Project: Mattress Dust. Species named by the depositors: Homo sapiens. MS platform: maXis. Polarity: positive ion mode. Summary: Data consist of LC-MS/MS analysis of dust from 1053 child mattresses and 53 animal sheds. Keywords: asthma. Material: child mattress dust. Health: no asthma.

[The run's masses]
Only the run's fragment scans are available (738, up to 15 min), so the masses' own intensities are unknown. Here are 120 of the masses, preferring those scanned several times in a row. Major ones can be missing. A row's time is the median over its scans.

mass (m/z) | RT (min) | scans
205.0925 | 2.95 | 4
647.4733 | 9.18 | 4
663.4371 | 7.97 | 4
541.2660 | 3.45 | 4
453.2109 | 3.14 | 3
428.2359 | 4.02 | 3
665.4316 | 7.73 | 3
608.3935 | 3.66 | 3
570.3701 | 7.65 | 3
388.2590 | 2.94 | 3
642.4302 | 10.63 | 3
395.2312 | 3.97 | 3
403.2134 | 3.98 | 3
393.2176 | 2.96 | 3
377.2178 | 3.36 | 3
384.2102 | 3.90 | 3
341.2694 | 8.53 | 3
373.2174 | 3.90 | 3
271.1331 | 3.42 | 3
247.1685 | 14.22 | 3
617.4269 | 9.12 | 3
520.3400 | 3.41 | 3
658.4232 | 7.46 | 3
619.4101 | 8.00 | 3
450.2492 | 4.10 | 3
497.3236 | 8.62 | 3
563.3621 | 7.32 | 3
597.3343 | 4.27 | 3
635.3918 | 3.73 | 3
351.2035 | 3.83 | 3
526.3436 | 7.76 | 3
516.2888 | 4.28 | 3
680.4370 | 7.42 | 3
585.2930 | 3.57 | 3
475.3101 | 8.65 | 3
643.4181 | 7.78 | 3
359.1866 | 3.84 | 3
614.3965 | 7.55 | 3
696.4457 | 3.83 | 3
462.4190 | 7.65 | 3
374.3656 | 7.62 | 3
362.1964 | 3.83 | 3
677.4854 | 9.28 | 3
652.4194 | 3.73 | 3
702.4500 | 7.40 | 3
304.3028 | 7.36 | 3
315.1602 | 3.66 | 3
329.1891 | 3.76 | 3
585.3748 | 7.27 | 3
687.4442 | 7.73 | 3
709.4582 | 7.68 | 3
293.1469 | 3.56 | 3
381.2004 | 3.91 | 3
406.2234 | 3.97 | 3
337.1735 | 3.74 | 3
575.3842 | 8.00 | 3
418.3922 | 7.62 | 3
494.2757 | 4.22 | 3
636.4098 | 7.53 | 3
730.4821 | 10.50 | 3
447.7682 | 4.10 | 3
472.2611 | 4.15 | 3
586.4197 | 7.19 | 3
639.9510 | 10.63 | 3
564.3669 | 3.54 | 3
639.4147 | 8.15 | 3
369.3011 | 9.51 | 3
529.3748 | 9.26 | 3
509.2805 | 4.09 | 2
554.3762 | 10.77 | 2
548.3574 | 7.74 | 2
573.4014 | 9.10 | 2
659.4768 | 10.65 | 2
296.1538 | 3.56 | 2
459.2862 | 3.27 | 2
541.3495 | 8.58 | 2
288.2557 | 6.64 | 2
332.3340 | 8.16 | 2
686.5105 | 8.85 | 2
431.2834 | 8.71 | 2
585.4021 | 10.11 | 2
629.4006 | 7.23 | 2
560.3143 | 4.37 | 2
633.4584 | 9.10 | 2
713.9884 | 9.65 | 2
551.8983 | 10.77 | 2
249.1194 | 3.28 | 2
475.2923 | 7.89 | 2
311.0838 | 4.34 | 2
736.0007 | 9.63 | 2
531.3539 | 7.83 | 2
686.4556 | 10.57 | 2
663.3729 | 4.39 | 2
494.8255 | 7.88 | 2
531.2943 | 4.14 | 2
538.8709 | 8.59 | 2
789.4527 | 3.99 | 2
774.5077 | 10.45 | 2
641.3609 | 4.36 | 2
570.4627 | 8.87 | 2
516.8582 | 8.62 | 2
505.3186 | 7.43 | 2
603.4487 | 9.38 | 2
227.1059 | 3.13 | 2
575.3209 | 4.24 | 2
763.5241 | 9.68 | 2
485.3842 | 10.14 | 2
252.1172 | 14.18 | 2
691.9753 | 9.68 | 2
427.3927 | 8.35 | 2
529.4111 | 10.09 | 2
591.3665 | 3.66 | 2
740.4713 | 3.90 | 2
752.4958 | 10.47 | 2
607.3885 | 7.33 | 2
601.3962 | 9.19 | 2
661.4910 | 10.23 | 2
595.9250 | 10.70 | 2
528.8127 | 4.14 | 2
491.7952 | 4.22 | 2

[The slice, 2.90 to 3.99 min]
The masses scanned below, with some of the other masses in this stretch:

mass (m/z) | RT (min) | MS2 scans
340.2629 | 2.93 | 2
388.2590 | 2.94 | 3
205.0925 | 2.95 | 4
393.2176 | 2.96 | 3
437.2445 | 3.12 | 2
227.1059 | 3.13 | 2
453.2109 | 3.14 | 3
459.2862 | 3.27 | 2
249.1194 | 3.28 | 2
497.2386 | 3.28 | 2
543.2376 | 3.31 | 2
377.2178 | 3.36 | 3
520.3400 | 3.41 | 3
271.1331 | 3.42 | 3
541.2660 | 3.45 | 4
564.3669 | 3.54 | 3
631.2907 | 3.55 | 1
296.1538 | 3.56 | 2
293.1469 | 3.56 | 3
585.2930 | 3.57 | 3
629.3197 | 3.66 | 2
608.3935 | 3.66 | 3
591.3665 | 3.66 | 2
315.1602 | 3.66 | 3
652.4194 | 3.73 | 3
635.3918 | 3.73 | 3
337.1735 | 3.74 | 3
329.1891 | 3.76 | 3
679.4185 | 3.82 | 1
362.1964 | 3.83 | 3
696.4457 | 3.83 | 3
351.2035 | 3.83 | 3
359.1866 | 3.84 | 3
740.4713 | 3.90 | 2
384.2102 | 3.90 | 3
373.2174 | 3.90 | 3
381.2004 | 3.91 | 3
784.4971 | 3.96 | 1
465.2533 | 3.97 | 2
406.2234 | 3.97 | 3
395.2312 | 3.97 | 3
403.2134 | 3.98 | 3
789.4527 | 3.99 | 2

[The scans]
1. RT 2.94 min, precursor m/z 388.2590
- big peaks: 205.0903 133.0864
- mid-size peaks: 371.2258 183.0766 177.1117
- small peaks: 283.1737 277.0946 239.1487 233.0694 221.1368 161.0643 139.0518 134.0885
The ion is C16H38NO9+.

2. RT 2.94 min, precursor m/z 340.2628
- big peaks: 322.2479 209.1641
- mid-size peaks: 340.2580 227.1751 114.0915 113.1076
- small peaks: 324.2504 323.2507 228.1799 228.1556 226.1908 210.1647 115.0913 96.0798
[M+H]+ of C18H33N3O3; a weak lead is O=C1CCCCCNC(=O)CCCCCNC(=O)CCCCCN1 or something close to it. Likely class: Lactams.
Possible structures for C18H33N3O3 [M+H]+ (probability): O=C1CCCCCNC(=O)CCCCCNC(=O)CCCCCN1 (43%); other (57%)

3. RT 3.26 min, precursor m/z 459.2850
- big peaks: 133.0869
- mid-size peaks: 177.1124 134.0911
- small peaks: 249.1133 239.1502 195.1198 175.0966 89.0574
Tentatively decaethylene glycol, OCCOCCOCCOCCOCCOCCOCCOCCOCCOCCO (C20H42O11, [M+H]+). Likely class: Organooxygen compounds.
Possible structures for C20H42O11 [M+H]+ (probability): decaethylene glycol, OCCOCCOCCOCCOCCOCCOCCOCCOCCOCCO (64%); other (36%)

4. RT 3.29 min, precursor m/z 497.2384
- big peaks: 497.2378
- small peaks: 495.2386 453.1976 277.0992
Elutes with scan 3, and the two masses fit one molecule, C20H42O11, as [M+H]+ there and [M+K]+ here. The ion is then C20H42KO11+.

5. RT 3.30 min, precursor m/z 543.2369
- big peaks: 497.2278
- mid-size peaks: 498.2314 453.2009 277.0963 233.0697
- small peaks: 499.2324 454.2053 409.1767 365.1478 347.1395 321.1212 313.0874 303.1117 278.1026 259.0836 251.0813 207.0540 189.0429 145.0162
Neutral losses: CH2O2 to 497.2278. Candidate ion formulas, none certain: C28H35N2O9+ 0.23; C25H39N2O9S+ 0.20.

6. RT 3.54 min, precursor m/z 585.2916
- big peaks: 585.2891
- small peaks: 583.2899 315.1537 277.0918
Tentatively dodecaethylene glycol, OCCOCCOCCOCCOCCOCCOCCOCCOCCOCCOCCOCCO (C24H50O13, [M+K]+). This ion alone may not settle the call.

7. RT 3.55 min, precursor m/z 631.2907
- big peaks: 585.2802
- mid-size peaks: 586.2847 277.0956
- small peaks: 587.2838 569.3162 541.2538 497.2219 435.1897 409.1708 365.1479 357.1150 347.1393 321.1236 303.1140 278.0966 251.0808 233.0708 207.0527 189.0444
Neutral losses: CH2O2 to 585.2802. Candidate ion formulas, none certain: C25H47N2O16+ 0.22.

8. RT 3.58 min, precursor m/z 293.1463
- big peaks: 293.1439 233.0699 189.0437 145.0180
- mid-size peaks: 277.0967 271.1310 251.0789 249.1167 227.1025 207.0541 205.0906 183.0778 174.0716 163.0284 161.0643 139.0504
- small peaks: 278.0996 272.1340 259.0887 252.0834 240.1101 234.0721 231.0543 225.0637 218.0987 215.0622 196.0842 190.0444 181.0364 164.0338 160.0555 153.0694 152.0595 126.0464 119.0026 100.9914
Likely calcium adduct ion: CaC15H25O3+.

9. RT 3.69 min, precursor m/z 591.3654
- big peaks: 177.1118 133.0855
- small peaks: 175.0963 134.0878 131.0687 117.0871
[M+H]+ of C26H54O14, probably HO-PEG13-OH, OCCOCCOCCOCCOCCOCCOCCOCCOCCOCCOCCOCCOCCO. Likely class: Organooxygen compounds. This scan alone may not settle the call.
Possible structures for C26H54O14 [M+H]+ (probability): HO-PEG13-OH, OCCOCCOCCOCCOCCOCCOCCOCCOCCOCCOCCOCCOCCO (78%); other (22%)

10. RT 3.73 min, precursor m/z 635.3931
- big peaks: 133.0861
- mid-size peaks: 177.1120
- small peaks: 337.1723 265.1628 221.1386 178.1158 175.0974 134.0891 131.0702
Tentatively HO-PEG14-OH, OCCOCCOCCOCCOCCOCCOCCOCCOCCOCCOCCOCCOCCOCCO (C28H58O15, [M+H]+). Likely class: Organooxygen compounds.
Possible structures for C28H58O15 [M+H]+ (probability): HO-PEG14-OH, OCCOCCOCCOCCOCCOCCOCCOCCOCCOCCOCCOCCOCCOCCO (59%); other (41%)

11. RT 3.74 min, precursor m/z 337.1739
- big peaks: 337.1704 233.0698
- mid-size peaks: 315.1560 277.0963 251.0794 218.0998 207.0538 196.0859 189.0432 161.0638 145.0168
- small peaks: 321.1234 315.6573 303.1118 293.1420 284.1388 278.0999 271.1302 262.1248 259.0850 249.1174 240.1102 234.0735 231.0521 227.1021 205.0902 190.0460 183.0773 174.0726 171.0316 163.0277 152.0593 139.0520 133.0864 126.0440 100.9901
Likely calcium adduct ion: CaC17H29O4+.

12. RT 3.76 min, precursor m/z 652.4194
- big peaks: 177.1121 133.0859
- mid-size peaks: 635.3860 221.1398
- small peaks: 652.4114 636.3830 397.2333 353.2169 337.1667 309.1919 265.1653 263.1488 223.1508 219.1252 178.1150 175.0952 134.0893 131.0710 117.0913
Comes out with scan 10, and together they fit one molecule, C28H58O15, as [M+H]+ there and [M+NH4]+ here. [M+NH4]+ of C28H58O15, probably HO-PEG14-OH, OCCOCCOCCOCCOCCOCCOCCOCCOCCOCCOCCOCCOCCOCCO. Likely class: Organooxygen compounds. This scan alone may not settle the call.
Possible structures for C28H58O15 [M+NH4]+ (probability): HO-PEG14-OH, OCCOCCOCCOCCOCCOCCOCCOCCOCCOCCOCCOCCOCCOCCO (80%); other (20%)

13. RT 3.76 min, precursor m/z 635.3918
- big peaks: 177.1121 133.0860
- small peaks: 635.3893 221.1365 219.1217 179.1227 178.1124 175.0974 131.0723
Appears at about the same time as scan 12, and the two masses fit one molecule, C28H58O15, as [M+NH4]+ there and [M+H]+ here. Tentatively HO-PEG14-OH, OCCOCCOCCOCCOCCOCCOCCOCCOCCOCCOCCOCCOCCOCCO (C28H58O15, [M+H]+).
Possible structures for C28H58O15 [M+H]+ (probability): HO-PEG14-OH, OCCOCCOCCOCCOCCOCCOCCOCCOCCOCCOCCOCCOCCOCCO (59%); other (41%)

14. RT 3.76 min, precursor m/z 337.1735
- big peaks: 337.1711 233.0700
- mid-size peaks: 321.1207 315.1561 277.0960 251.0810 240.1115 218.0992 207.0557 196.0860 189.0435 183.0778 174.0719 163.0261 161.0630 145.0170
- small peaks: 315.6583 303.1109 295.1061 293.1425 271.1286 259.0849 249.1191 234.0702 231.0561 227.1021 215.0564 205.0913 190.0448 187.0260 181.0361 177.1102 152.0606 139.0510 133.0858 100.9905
Likely calcium adduct ion: CaC17H29O4+.

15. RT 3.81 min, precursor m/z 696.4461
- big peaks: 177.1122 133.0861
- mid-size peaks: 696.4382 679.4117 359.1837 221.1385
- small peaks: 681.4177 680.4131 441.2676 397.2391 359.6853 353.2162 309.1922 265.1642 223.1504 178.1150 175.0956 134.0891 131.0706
Tentatively HO-PEG15-OH, OCCOCCOCCOCCOCCOCCOCCOCCOCCOCCOCCOCCOCCOCCOCCO (C30H62O16, [M+NH4]+). Likely class: Organooxygen compounds.
Possible structures for C30H62O16 [M+NH4]+ (probability): HO-PEG15-OH, OCCOCCOCCOCCOCCOCCOCCOCCOCCOCCOCCOCCOCCOCCOCCO (69%); other (31%)

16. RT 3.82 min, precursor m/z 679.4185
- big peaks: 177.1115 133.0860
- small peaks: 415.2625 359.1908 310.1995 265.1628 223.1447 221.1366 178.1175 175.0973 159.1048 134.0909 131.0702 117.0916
Comes out with scan 15, and together they fit one molecule, C30H62O16, as [M+NH4]+ there and [M+H]+ here. The ion is then C30H63O16+.

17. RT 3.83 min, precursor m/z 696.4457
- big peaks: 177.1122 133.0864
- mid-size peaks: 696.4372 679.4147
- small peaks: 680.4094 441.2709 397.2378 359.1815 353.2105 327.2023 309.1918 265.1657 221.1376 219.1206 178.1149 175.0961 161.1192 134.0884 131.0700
Neutral losses: NH3 to 679.4147. Tentatively HO-PEG15-OH, OCCOCCOCCOCCOCCOCCOCCOCCOCCOCCOCCOCCOCCOCCOCCO (C30H62O16, [M+NH4]+). Likely class: Organooxygen compounds.
Possible structures for C30H62O16 [M+NH4]+ (probability): HO-PEG15-OH, OCCOCCOCCOCCOCCOCCOCCOCCOCCOCCOCCOCCOCCOCCOCCO (69%); other (31%)

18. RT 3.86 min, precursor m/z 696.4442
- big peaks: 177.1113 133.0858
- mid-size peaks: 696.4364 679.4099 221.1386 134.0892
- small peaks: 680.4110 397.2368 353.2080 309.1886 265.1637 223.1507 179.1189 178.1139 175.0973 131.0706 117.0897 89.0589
Tentatively HO-PEG15-OH, OCCOCCOCCOCCOCCOCCOCCOCCOCCOCCOCCOCCOCCOCCOCCO (C30H62O16, [M+NH4]+). Likely class: Organooxygen compounds.
Possible structures for C30H62O16 [M+NH4]+ (probability): HO-PEG15-OH, OCCOCCOCCOCCOCCOCCOCCOCCOCCOCCOCCOCCOCCOCCOCCO (70%); other (30%)

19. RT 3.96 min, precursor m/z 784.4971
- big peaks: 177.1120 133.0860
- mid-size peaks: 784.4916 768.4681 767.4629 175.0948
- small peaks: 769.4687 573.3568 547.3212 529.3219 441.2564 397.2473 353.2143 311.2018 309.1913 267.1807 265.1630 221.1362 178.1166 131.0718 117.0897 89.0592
[M+NH4]+ of C34H70O18; probably HO-PEG17-OH, OCCOCCOCCOCCOCCOCCOCCOCCOCCOCCOCCOCCOCCOCCOCCOCCOCCO or a near isomer.
Possible structures for C34H70O18 [M+NH4]+ (probability): HO-PEG17-OH, OCCOCCOCCOCCOCCOCCOCCOCCOCCOCCOCCOCCOCCOCCOCCOCCOCCO (18%); other (82%)

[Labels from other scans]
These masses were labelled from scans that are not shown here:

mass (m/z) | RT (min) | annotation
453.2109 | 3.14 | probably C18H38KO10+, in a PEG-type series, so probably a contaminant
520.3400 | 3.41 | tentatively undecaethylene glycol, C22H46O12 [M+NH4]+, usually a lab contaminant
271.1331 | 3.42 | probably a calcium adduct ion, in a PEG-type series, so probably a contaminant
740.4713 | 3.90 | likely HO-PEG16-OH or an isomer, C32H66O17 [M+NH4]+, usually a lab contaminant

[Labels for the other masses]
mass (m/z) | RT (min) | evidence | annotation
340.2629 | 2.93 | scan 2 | tentatively O=C1CCCCCNC(=O)CCCCCNC(=O)CCCCCN1 or an isomer, C18H33N3O3 [M+H]+, usually a lab contaminant
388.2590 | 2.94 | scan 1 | C16H38NO9+
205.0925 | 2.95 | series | likely a PEG-type polymer or detergent, one of a series with steps of C2H4O
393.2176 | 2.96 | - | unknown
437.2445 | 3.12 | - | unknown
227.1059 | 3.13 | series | likely a PEG-type polymer or detergent, one of a series with steps of C2H4O
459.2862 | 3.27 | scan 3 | tentatively decaethylene glycol, C20H42O11 [M+H]+, usually a lab contaminant
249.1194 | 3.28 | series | likely a PEG-type polymer or detergent, one of a series with steps of C2H4O
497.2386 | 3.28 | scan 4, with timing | probably [M+K]+ of the molecule that gives 459.2862 (tentatively decaethylene glycol), usually a lab contaminant
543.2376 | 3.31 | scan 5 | unknown
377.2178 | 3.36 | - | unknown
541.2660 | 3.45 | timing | probably [M+K]+ of the molecule that gives 520.3400 (tentatively undecaethylene glycol), usually a lab contaminant
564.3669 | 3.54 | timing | probably [M+NH4]+ of the molecule that gives 585.2930 (tentatively dodecaethylene glycol), usually a lab contaminant
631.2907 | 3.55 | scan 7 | unknown
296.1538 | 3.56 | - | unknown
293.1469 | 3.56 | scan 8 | probably a calcium adduct ion, in a PEG-type series, so probably a contaminant
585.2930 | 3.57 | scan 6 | tentatively dodecaethylene glycol, C24H50O13 [M+K]+, usually a lab contaminant
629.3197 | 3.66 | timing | probably [M+K]+ of the molecule that gives 591.3665 (likely HO-PEG13-OH), usually a lab contaminant
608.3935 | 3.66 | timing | probably [M+NH4]+ of the molecule that gives 591.3665 (likely HO-PEG13-OH), usually a lab contaminant
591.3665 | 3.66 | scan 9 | likely HO-PEG13-OH, C26H54O14 [M+H]+, usually a lab contaminant
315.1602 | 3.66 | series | likely a PEG-type polymer or detergent, one of a series with steps of C2H4O
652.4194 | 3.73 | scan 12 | likely HO-PEG14-OH, C28H58O15 [M+NH4]+, usually a lab contaminant
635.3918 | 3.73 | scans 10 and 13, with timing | probably [M+H]+ of the molecule that gives 652.4194 (likely HO-PEG14-OH), usually a lab contaminant
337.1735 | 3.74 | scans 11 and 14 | probably a calcium adduct ion, in a PEG-type series, so probably a contaminant
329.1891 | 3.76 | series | likely a PEG-type polymer or detergent, one of a series with steps of C2H4O
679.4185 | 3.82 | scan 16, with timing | probably [M+H]+ of the molecule that gives 696.4457 (tentatively HO-PEG15-OH), usually a lab contaminant
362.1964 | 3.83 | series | likely a PEG-type polymer or detergent, one of a series with steps of C2H4O
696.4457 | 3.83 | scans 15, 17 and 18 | tentatively HO-PEG15-OH, C30H62O16 [M+NH4]+, usually a lab contaminant
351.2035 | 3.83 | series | likely a PEG-type polymer or detergent, one of a series with steps of C2H4O
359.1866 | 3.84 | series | likely a PEG-type polymer or detergent, one of a series with steps of C2H4O
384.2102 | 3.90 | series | likely a PEG-type polymer or detergent, one of a series with steps of C2H4O
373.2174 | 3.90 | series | likely a PEG-type polymer or detergent, one of a series with steps of C2H4O
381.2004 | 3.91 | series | likely a PEG-type polymer or detergent, one of a series with steps of C2H4O
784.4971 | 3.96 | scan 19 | likely HO-PEG17-OH or an isomer, C34H70O18 [M+NH4]+, usually a lab contaminant
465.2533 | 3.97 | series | likely a PEG-type polymer or detergent, one of a series with steps of C2H4O
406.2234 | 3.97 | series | likely a PEG-type polymer or detergent, one of a series with steps of C2H4O
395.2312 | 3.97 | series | likely a PEG-type polymer or detergent, one of a series with steps of C2H4O
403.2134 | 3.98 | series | likely a PEG-type polymer or detergent, one of a series with steps of C2H4O
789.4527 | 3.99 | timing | probably [M+Na]+ of the molecule that gives 784.4971 (likely HO-PEG17-OH or an isomer), usually a lab contaminant

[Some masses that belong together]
- At 3.27 min, 2 masses probably come from one molecule, tentatively decaethylene glycol (C20H42O11), usually a lab contaminant: 459.2862 [M+H]+ and 497.2386 [M+K]+.
- At 3.41 min, 2 masses probably come from one molecule, tentatively undecaethylene glycol (C22H46O12), usually a lab contaminant: 520.3400 [M+NH4]+ and 541.2660 [M+K]+.
- At 3.57 min, 2 masses probably come from one molecule, tentatively dodecaethylene glycol (C24H50O13), usually a lab contaminant: 585.2930 [M+K]+ and 564.3669 [M+NH4]+.
- At 3.66 min, 3 masses probably come from one molecule, likely HO-PEG13-OH (C26H54O14), usually a lab contaminant: 591.3665 [M+H]+, 608.3935 [M+NH4]+ and 629.3197 [M+K]+.
- At 3.73 min, 2 masses probably come from one molecule, likely HO-PEG14-OH (C28H58O15), usually a lab contaminant: 652.4194 [M+NH4]+ and 635.3918 [M+H]+.
- At 3.83 min, 2 masses probably come from one molecule, tentatively HO-PEG15-OH (C30H62O16), usually a lab contaminant: 696.4457 [M+NH4]+ and 679.4185 [M+H]+.
- At 3.96 min, 2 masses probably come from one molecule, likely HO-PEG17-OH or an isomer (C34H70O18), usually a lab contaminant: 784.4971 [M+NH4]+ and 789.4527 [M+Na]+.